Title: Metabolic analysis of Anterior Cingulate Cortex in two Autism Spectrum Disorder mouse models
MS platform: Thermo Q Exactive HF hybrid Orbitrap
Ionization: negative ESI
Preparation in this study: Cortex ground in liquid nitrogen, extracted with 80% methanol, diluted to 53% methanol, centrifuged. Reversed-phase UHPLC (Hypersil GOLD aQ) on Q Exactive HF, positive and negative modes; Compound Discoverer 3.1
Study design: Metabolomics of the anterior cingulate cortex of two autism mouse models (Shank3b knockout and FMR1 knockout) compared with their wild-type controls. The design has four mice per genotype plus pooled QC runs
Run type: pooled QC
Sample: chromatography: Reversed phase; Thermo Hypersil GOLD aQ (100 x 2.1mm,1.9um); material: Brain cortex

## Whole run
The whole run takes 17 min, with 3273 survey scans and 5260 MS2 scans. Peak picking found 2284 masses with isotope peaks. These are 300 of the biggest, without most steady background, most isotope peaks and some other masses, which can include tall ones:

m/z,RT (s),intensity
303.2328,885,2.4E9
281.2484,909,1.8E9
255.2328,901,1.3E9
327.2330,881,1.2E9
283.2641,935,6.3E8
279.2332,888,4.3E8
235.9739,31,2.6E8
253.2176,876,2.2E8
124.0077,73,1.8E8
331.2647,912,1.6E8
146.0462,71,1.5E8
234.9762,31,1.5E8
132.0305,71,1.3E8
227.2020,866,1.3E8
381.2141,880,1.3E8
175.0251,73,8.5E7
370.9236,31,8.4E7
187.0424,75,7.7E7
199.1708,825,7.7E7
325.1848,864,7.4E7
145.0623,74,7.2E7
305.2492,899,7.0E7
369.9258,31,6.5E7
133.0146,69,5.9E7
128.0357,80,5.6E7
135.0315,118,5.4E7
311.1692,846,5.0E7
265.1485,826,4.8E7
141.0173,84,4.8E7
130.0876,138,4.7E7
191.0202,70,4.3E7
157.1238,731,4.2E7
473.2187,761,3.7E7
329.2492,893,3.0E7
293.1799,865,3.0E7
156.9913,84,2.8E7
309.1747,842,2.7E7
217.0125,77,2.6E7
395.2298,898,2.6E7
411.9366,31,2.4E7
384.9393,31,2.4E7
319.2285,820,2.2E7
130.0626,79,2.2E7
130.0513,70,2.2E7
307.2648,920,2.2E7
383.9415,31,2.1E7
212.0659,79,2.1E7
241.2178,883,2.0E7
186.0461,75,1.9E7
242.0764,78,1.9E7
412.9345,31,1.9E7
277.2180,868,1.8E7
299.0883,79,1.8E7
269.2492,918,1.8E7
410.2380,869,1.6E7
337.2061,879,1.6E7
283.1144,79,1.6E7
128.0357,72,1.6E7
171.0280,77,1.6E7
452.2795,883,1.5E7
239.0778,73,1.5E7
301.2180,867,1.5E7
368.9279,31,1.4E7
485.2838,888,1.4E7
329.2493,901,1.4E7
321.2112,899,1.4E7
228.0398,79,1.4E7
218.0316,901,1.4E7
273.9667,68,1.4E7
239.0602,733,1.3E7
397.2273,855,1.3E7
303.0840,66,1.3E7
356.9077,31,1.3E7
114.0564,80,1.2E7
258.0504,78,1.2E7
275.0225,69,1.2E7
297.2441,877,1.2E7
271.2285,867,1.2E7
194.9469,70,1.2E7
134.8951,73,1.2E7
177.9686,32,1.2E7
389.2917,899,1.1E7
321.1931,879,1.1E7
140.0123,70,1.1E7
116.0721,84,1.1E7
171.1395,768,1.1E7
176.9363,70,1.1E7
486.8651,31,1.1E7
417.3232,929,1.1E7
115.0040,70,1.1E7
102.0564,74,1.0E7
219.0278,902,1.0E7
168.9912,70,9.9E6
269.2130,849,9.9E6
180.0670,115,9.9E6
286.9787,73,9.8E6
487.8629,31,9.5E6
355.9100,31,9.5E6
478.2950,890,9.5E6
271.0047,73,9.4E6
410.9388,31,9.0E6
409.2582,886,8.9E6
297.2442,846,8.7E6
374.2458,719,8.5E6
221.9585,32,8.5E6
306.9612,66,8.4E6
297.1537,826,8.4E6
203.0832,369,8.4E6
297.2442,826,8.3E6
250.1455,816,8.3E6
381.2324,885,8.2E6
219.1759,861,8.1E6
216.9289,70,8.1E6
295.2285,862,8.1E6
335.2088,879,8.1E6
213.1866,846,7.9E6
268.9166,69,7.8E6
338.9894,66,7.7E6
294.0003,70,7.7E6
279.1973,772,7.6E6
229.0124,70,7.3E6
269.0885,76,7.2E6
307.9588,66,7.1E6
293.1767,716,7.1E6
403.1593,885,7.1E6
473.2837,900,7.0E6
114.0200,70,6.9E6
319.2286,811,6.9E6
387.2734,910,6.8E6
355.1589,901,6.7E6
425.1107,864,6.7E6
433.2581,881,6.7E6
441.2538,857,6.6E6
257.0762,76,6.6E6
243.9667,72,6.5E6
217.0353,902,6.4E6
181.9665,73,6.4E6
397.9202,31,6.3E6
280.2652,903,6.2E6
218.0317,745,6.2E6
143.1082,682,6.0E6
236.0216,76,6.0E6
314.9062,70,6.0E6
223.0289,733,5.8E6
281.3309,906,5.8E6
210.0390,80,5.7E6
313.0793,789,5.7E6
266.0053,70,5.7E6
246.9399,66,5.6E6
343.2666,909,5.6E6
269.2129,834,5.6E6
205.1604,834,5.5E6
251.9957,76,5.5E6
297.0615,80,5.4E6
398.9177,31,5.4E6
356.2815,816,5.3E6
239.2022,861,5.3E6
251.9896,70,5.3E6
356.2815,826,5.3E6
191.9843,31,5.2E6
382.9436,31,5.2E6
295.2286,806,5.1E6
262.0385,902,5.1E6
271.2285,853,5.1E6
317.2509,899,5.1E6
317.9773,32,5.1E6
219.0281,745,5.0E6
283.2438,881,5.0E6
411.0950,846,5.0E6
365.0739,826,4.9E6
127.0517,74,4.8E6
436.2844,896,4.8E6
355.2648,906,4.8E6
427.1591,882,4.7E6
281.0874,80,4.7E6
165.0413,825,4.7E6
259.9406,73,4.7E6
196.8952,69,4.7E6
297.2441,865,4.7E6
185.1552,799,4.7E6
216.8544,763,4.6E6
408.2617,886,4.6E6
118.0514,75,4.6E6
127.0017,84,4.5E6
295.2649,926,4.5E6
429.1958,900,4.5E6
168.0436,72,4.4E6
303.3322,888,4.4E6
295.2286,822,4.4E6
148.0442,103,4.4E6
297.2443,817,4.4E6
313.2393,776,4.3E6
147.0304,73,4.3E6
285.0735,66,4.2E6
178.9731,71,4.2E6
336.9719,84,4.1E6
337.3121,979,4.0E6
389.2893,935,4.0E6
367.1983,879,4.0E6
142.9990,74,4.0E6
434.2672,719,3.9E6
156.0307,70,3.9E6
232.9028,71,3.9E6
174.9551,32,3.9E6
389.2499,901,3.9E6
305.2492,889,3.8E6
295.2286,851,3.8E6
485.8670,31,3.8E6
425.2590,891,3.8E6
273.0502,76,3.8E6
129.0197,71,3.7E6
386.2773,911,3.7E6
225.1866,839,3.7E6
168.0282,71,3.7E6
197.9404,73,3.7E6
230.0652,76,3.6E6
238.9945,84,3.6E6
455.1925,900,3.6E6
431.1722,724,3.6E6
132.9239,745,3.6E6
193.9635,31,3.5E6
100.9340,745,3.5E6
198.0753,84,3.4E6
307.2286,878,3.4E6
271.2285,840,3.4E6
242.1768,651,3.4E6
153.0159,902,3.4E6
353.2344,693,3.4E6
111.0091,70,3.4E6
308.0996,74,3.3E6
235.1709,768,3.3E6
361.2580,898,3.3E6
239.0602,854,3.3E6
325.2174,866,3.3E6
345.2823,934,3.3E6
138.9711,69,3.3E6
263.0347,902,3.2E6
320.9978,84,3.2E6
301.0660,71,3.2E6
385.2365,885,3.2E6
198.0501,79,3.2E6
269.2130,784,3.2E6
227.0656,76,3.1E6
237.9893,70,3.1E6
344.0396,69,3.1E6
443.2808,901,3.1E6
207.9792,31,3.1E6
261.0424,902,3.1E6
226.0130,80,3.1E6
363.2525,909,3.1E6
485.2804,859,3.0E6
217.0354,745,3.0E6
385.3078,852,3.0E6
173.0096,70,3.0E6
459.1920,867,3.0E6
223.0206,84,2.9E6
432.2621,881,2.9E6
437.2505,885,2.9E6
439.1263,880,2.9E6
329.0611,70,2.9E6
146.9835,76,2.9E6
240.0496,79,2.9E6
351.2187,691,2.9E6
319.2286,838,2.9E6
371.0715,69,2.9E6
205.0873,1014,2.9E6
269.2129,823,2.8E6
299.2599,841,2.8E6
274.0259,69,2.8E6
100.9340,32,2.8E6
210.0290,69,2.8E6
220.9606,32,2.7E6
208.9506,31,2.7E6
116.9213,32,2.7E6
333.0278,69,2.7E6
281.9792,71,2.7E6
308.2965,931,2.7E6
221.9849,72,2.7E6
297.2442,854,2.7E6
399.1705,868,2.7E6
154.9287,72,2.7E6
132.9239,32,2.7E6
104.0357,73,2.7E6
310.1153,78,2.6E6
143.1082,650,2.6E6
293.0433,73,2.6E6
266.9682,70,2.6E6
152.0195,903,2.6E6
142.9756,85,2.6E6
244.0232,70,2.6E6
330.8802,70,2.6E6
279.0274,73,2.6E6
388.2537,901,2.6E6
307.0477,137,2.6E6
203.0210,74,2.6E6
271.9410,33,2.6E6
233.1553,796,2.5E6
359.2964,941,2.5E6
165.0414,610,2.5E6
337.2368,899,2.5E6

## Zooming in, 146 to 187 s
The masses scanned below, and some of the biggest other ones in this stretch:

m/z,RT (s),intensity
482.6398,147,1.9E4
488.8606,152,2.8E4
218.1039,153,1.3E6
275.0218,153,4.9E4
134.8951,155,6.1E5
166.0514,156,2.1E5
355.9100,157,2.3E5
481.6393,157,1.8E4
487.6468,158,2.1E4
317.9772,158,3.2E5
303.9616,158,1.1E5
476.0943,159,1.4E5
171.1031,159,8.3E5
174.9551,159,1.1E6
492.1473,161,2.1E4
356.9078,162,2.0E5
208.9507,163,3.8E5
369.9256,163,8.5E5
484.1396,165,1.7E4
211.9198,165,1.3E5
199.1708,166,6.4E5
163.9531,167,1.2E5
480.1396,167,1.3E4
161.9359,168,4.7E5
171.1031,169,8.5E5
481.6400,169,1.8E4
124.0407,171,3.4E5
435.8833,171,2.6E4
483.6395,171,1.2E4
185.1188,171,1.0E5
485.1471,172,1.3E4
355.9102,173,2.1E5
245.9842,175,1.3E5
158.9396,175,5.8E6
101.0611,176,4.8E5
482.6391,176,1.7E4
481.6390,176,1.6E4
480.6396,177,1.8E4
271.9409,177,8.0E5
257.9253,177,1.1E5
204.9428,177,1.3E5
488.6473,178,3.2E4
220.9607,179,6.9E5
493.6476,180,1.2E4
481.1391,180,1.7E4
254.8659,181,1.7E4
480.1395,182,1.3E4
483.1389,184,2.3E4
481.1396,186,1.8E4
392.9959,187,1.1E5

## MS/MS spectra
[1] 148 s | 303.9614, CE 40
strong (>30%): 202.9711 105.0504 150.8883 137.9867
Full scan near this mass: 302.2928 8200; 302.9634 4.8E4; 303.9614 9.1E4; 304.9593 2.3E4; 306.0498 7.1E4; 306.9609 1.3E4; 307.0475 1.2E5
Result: Reads as inorganic or metal-containing ion.

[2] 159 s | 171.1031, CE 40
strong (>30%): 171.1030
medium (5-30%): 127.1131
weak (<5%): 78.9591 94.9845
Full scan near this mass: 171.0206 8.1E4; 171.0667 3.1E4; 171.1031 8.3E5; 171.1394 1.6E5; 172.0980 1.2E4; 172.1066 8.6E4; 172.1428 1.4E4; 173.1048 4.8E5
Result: Composition C9H15O3-; not identified further.
Peak formulas, by exact mass: m/z 127.1131 C8H15O-; m/z 171.1030 C9H15O3- (precursor)

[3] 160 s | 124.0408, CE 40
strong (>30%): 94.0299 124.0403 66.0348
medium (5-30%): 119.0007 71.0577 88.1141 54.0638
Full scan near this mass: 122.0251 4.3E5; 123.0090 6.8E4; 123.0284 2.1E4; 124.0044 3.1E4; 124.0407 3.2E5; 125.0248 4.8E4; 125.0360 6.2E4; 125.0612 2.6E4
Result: Ion C6H6NO2-, likely [M-H]- of C6H7NO2; structure open.
Peak formulas, by exact mass: m/z 66.0348 C4H4N-; m/z 94.0299 C5H4NO-; m/z 124.0403 C6H6NO2- (precursor)
Candidates for C6H7NO2 [M-H]-, with the chance of each: 5-(hydroxymethyl)-1H-pyrrole-2-carbaldehyde, O=Cc1ccc(CO)[nH]1: 0.13; 3-Hydroxypyridine-2-methanol, OCc1ncccc1O: 0.04; something else: 0.83

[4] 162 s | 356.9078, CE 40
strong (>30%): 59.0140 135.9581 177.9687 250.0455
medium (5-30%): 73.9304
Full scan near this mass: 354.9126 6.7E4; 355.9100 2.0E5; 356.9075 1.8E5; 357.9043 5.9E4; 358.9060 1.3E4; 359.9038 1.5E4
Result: Reads as inorganic or metal-containing ion. A better scan would help confirm this.

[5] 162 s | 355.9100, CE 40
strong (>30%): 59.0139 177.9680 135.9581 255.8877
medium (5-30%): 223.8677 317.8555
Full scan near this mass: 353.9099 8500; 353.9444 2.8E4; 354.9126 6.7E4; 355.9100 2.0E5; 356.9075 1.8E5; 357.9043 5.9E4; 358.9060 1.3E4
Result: Reads as inorganic or metal-containing ion.

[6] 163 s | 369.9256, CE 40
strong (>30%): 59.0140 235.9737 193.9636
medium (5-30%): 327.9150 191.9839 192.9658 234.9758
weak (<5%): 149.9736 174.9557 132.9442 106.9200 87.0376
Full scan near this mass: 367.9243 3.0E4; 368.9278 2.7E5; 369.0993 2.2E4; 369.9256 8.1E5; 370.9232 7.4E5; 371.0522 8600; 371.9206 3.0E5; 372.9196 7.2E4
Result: Reads as inorganic or metal-containing ion.

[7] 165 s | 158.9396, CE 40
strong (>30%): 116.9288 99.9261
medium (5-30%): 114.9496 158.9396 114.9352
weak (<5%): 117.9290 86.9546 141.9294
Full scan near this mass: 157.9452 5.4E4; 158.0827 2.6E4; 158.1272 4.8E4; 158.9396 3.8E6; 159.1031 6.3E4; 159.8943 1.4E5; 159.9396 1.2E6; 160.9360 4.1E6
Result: Reads as inorganic or metal-containing ion.

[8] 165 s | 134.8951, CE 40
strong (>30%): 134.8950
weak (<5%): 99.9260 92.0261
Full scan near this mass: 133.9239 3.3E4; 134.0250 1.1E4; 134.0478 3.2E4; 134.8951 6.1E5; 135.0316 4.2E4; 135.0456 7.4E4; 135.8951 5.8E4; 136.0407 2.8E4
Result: Reads as inorganic or metal-containing ion. A better scan would help confirm this.

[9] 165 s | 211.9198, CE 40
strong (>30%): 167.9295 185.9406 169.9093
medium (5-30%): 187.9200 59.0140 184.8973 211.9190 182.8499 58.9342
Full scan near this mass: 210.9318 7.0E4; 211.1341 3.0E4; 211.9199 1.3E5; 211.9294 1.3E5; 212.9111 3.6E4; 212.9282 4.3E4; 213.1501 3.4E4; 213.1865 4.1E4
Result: Reads as inorganic or metal-containing ion. The spectrum may be mixed.

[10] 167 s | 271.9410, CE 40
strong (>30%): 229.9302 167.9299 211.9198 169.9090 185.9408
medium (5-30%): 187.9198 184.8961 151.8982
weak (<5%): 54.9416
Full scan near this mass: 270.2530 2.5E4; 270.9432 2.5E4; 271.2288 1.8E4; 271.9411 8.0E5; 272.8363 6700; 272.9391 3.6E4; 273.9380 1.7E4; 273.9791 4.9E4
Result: Reads as inorganic or metal-containing ion.

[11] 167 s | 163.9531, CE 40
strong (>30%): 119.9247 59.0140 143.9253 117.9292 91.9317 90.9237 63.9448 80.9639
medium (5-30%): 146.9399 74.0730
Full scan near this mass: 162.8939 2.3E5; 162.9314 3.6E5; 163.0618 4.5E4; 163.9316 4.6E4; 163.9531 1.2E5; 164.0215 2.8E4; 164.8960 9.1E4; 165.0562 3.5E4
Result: Reads as inorganic or metal-containing ion.

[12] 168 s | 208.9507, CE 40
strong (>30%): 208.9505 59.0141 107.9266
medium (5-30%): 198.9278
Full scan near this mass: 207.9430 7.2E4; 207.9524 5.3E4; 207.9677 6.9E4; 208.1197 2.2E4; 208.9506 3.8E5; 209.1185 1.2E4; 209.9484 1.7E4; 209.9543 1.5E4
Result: Reads as inorganic or metal-containing ion. A better scan would help confirm this.

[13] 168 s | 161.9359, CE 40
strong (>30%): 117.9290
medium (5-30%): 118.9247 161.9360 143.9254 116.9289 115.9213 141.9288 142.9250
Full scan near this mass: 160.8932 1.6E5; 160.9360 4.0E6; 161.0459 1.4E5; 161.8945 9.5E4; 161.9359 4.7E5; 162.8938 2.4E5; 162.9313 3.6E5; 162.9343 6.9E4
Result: Reads as inorganic or metal-containing ion.

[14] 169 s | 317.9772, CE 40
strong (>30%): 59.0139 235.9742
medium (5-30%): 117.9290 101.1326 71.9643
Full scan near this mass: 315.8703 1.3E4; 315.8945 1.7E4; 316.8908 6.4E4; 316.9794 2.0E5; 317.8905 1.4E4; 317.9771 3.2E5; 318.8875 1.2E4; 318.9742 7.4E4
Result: Likely salt cluster ion: C6H11NO8PNaK-. A better scan would help confirm this.

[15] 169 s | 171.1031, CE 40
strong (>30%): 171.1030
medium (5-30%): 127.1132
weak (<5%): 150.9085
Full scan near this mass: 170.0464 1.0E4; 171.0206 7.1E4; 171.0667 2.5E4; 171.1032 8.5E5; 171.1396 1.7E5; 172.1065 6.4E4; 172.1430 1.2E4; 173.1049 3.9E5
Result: Composition C9H15O3-; not identified further. A better scan would help confirm this.
Peak formulas, by exact mass: m/z 127.1132 C8H15O-; m/z 171.1030 C9H15O3- (precursor)

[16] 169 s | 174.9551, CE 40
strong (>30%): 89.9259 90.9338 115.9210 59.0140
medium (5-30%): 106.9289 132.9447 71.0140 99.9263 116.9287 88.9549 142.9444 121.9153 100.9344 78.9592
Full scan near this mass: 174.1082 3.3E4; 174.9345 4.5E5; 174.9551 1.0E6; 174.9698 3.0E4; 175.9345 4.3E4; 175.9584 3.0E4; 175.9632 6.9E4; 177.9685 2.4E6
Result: Reads as inorganic or metal-containing ion.

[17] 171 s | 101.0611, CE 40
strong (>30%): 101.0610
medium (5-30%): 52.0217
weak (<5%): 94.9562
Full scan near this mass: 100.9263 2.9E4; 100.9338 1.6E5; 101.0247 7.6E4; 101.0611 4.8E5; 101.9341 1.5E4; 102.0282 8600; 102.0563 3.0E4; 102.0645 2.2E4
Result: Composition C5H9O2-; not identified further. A better scan would help confirm this.

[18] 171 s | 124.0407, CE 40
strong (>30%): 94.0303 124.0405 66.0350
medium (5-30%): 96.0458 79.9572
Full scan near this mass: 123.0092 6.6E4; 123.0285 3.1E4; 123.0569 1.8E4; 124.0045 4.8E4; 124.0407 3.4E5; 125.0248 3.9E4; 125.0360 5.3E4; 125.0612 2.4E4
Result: Ion C6H6NO2-, likely [M-H]- of C6H7NO2; structure open. Class: Organooxygen compounds.
Peak formulas, by exact mass: m/z 66.0350 C4H4N-; m/z 94.0303 C5H4NO-; m/z 96.0458 C5H6NO-; m/z 124.0405 C6H6NO2- (precursor)
Candidates for C6H7NO2 [M-H]-, with the chance of each: 5-(hydroxymethyl)-1H-pyrrole-2-carbaldehyde, O=Cc1ccc(CO)[nH]1: 0.26; 4-(hydroxymethyl)-1H-pyrrole-2-carbaldehyde, O=Cc1cc(CO)c[nH]1: 0.21; 3-(hydroxymethyl)-1H-pyrrole-2-carbaldehyde, O=Cc1[nH]ccc1CO: 0.05; something else: 0.48

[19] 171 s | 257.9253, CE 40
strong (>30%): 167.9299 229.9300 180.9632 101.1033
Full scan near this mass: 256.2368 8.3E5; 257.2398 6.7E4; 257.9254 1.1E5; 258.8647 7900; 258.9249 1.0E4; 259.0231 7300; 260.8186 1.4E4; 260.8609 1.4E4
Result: Reads as inorganic or metal-containing ion.

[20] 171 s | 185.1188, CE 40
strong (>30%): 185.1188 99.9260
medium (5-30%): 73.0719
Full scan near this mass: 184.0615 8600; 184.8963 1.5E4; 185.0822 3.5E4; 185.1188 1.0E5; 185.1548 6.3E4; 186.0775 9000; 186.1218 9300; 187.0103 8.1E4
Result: Ion formula probably C10H17O3-. A better scan would help confirm this. The spectrum may be mixed.

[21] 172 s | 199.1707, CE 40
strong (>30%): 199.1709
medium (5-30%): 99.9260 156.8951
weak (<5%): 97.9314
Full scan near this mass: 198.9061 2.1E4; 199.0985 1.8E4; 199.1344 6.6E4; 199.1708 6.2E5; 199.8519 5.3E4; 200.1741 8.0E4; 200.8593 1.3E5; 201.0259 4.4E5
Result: Ion formula probably C12H23O2-.

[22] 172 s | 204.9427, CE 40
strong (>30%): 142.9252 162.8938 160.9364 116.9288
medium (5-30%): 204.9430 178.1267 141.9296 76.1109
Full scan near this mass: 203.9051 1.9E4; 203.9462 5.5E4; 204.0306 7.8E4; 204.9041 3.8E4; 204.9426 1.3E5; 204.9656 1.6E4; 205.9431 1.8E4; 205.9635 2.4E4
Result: Reads as inorganic or metal-containing ion.

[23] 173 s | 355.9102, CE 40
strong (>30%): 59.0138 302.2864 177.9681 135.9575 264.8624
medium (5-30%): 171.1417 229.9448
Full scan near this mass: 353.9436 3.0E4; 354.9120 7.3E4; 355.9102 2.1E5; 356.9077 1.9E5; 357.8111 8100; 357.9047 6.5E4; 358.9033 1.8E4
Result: Reads as inorganic or metal-containing ion. A better scan would help confirm this.

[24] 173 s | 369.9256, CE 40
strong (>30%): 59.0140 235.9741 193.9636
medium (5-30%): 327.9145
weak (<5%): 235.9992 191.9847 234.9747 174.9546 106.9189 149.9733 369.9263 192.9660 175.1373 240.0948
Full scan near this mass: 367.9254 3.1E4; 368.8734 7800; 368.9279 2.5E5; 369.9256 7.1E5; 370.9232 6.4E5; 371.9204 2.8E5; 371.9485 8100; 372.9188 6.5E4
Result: Reads as inorganic or metal-containing ion.

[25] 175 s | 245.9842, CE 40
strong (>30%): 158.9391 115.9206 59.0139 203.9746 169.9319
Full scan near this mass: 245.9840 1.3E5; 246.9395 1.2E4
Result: Reads as inorganic or metal-containing ion.

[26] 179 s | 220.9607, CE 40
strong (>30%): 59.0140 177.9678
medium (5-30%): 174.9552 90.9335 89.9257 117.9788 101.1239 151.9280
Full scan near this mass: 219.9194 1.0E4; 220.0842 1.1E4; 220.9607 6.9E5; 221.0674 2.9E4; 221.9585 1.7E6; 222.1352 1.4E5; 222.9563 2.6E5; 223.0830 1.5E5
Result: Reads as inorganic or metal-containing ion.

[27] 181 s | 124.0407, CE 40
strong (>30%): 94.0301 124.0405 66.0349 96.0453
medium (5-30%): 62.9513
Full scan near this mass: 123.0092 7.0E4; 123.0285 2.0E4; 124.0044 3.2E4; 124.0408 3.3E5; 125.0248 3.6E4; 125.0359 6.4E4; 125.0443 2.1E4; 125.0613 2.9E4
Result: Ion C6H6NO2-, likely [M-H]- of C6H7NO2; structure open. Class: Organooxygen compounds.
Peak formulas, by exact mass: m/z 66.0349 C4H4N-; m/z 94.0301 C5H4NO-; m/z 96.0453 C5H6NO-; m/z 124.0405 C6H6NO2- (precursor)
Candidates for C6H7NO2 [M-H]-, with the chance of each: 5-(hydroxymethyl)-1H-pyrrole-2-carbaldehyde, O=Cc1ccc(CO)[nH]1: 0.24; 4-(hydroxymethyl)-1H-pyrrole-2-carbaldehyde, O=Cc1cc(CO)c[nH]1: 0.13; 3-(hydroxymethyl)-1H-pyrrole-2-carbaldehyde, O=Cc1[nH]ccc1CO: 0.09; something else: 0.54

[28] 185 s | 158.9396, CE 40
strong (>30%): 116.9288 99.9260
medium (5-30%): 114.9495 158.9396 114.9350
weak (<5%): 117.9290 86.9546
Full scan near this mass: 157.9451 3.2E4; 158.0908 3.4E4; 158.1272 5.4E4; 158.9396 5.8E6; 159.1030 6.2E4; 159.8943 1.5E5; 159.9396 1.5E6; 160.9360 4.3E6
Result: Reads as inorganic or metal-containing ion.

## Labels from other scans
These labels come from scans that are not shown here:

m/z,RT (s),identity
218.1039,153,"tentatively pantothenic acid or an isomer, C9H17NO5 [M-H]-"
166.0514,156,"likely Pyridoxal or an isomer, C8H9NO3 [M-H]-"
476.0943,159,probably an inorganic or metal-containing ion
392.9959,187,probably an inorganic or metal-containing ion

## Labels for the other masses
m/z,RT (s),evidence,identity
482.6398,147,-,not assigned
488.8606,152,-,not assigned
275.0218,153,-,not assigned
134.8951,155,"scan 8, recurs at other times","probably an inorganic or metal-containing ion (perhaps background, or a peak's tail)"
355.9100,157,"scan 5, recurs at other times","probably an inorganic or metal-containing ion (perhaps background, or a peak's tail)"
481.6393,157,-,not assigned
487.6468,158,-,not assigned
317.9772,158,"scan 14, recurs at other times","probably a salt cluster ion (perhaps background, or a peak's tail)"
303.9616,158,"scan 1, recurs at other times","probably an inorganic or metal-containing ion (perhaps background, or a peak's tail)"
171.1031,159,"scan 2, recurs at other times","C9H15O3- (perhaps background, or a peak's tail)"
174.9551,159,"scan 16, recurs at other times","probably an inorganic or metal-containing ion (perhaps background, or a peak's tail)"
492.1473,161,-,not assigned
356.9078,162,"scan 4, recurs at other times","probably an inorganic or metal-containing ion (perhaps background, or a peak's tail)"
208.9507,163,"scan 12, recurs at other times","probably an inorganic or metal-containing ion (perhaps background, or a peak's tail)"
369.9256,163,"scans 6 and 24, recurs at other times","probably an inorganic or metal-containing ion (perhaps background, or a peak's tail)"
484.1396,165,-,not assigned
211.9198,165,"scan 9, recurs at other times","probably an inorganic or metal-containing ion (perhaps background, or a peak's tail)"
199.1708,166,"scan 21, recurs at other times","tentatively C12H23O2- (perhaps background, or a peak's tail)"
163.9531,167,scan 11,probably an inorganic or metal-containing ion
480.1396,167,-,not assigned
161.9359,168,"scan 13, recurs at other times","probably an inorganic or metal-containing ion (perhaps background, or a peak's tail)"
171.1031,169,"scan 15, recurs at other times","probably C9H15O3- (perhaps background, or a peak's tail)"
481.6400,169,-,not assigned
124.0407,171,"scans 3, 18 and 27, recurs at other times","probably C6H7NO2 [M-H]- (perhaps background, or a peak's tail)"
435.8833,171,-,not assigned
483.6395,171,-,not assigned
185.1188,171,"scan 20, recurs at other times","tentatively C10H17O3- (the spectrum may be mixed) (perhaps background, or a peak's tail)"
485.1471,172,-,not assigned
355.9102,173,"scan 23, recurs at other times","probably an inorganic or metal-containing ion (perhaps background, or a peak's tail)"
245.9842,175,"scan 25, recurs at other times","probably an inorganic or metal-containing ion (perhaps background, or a peak's tail)"
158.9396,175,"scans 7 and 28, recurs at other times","probably an inorganic or metal-containing ion (perhaps background, or a peak's tail)"
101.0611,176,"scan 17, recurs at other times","probably C5H9O2- (perhaps background, or a peak's tail)"
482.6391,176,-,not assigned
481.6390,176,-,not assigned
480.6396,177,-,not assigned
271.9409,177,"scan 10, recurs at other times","probably an inorganic or metal-containing ion (perhaps background, or a peak's tail)"
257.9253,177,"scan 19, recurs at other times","probably an inorganic or metal-containing ion (perhaps background, or a peak's tail)"
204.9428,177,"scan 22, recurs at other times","probably an inorganic or metal-containing ion (perhaps background, or a peak's tail)"
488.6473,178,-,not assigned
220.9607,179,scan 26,probably an inorganic or metal-containing ion
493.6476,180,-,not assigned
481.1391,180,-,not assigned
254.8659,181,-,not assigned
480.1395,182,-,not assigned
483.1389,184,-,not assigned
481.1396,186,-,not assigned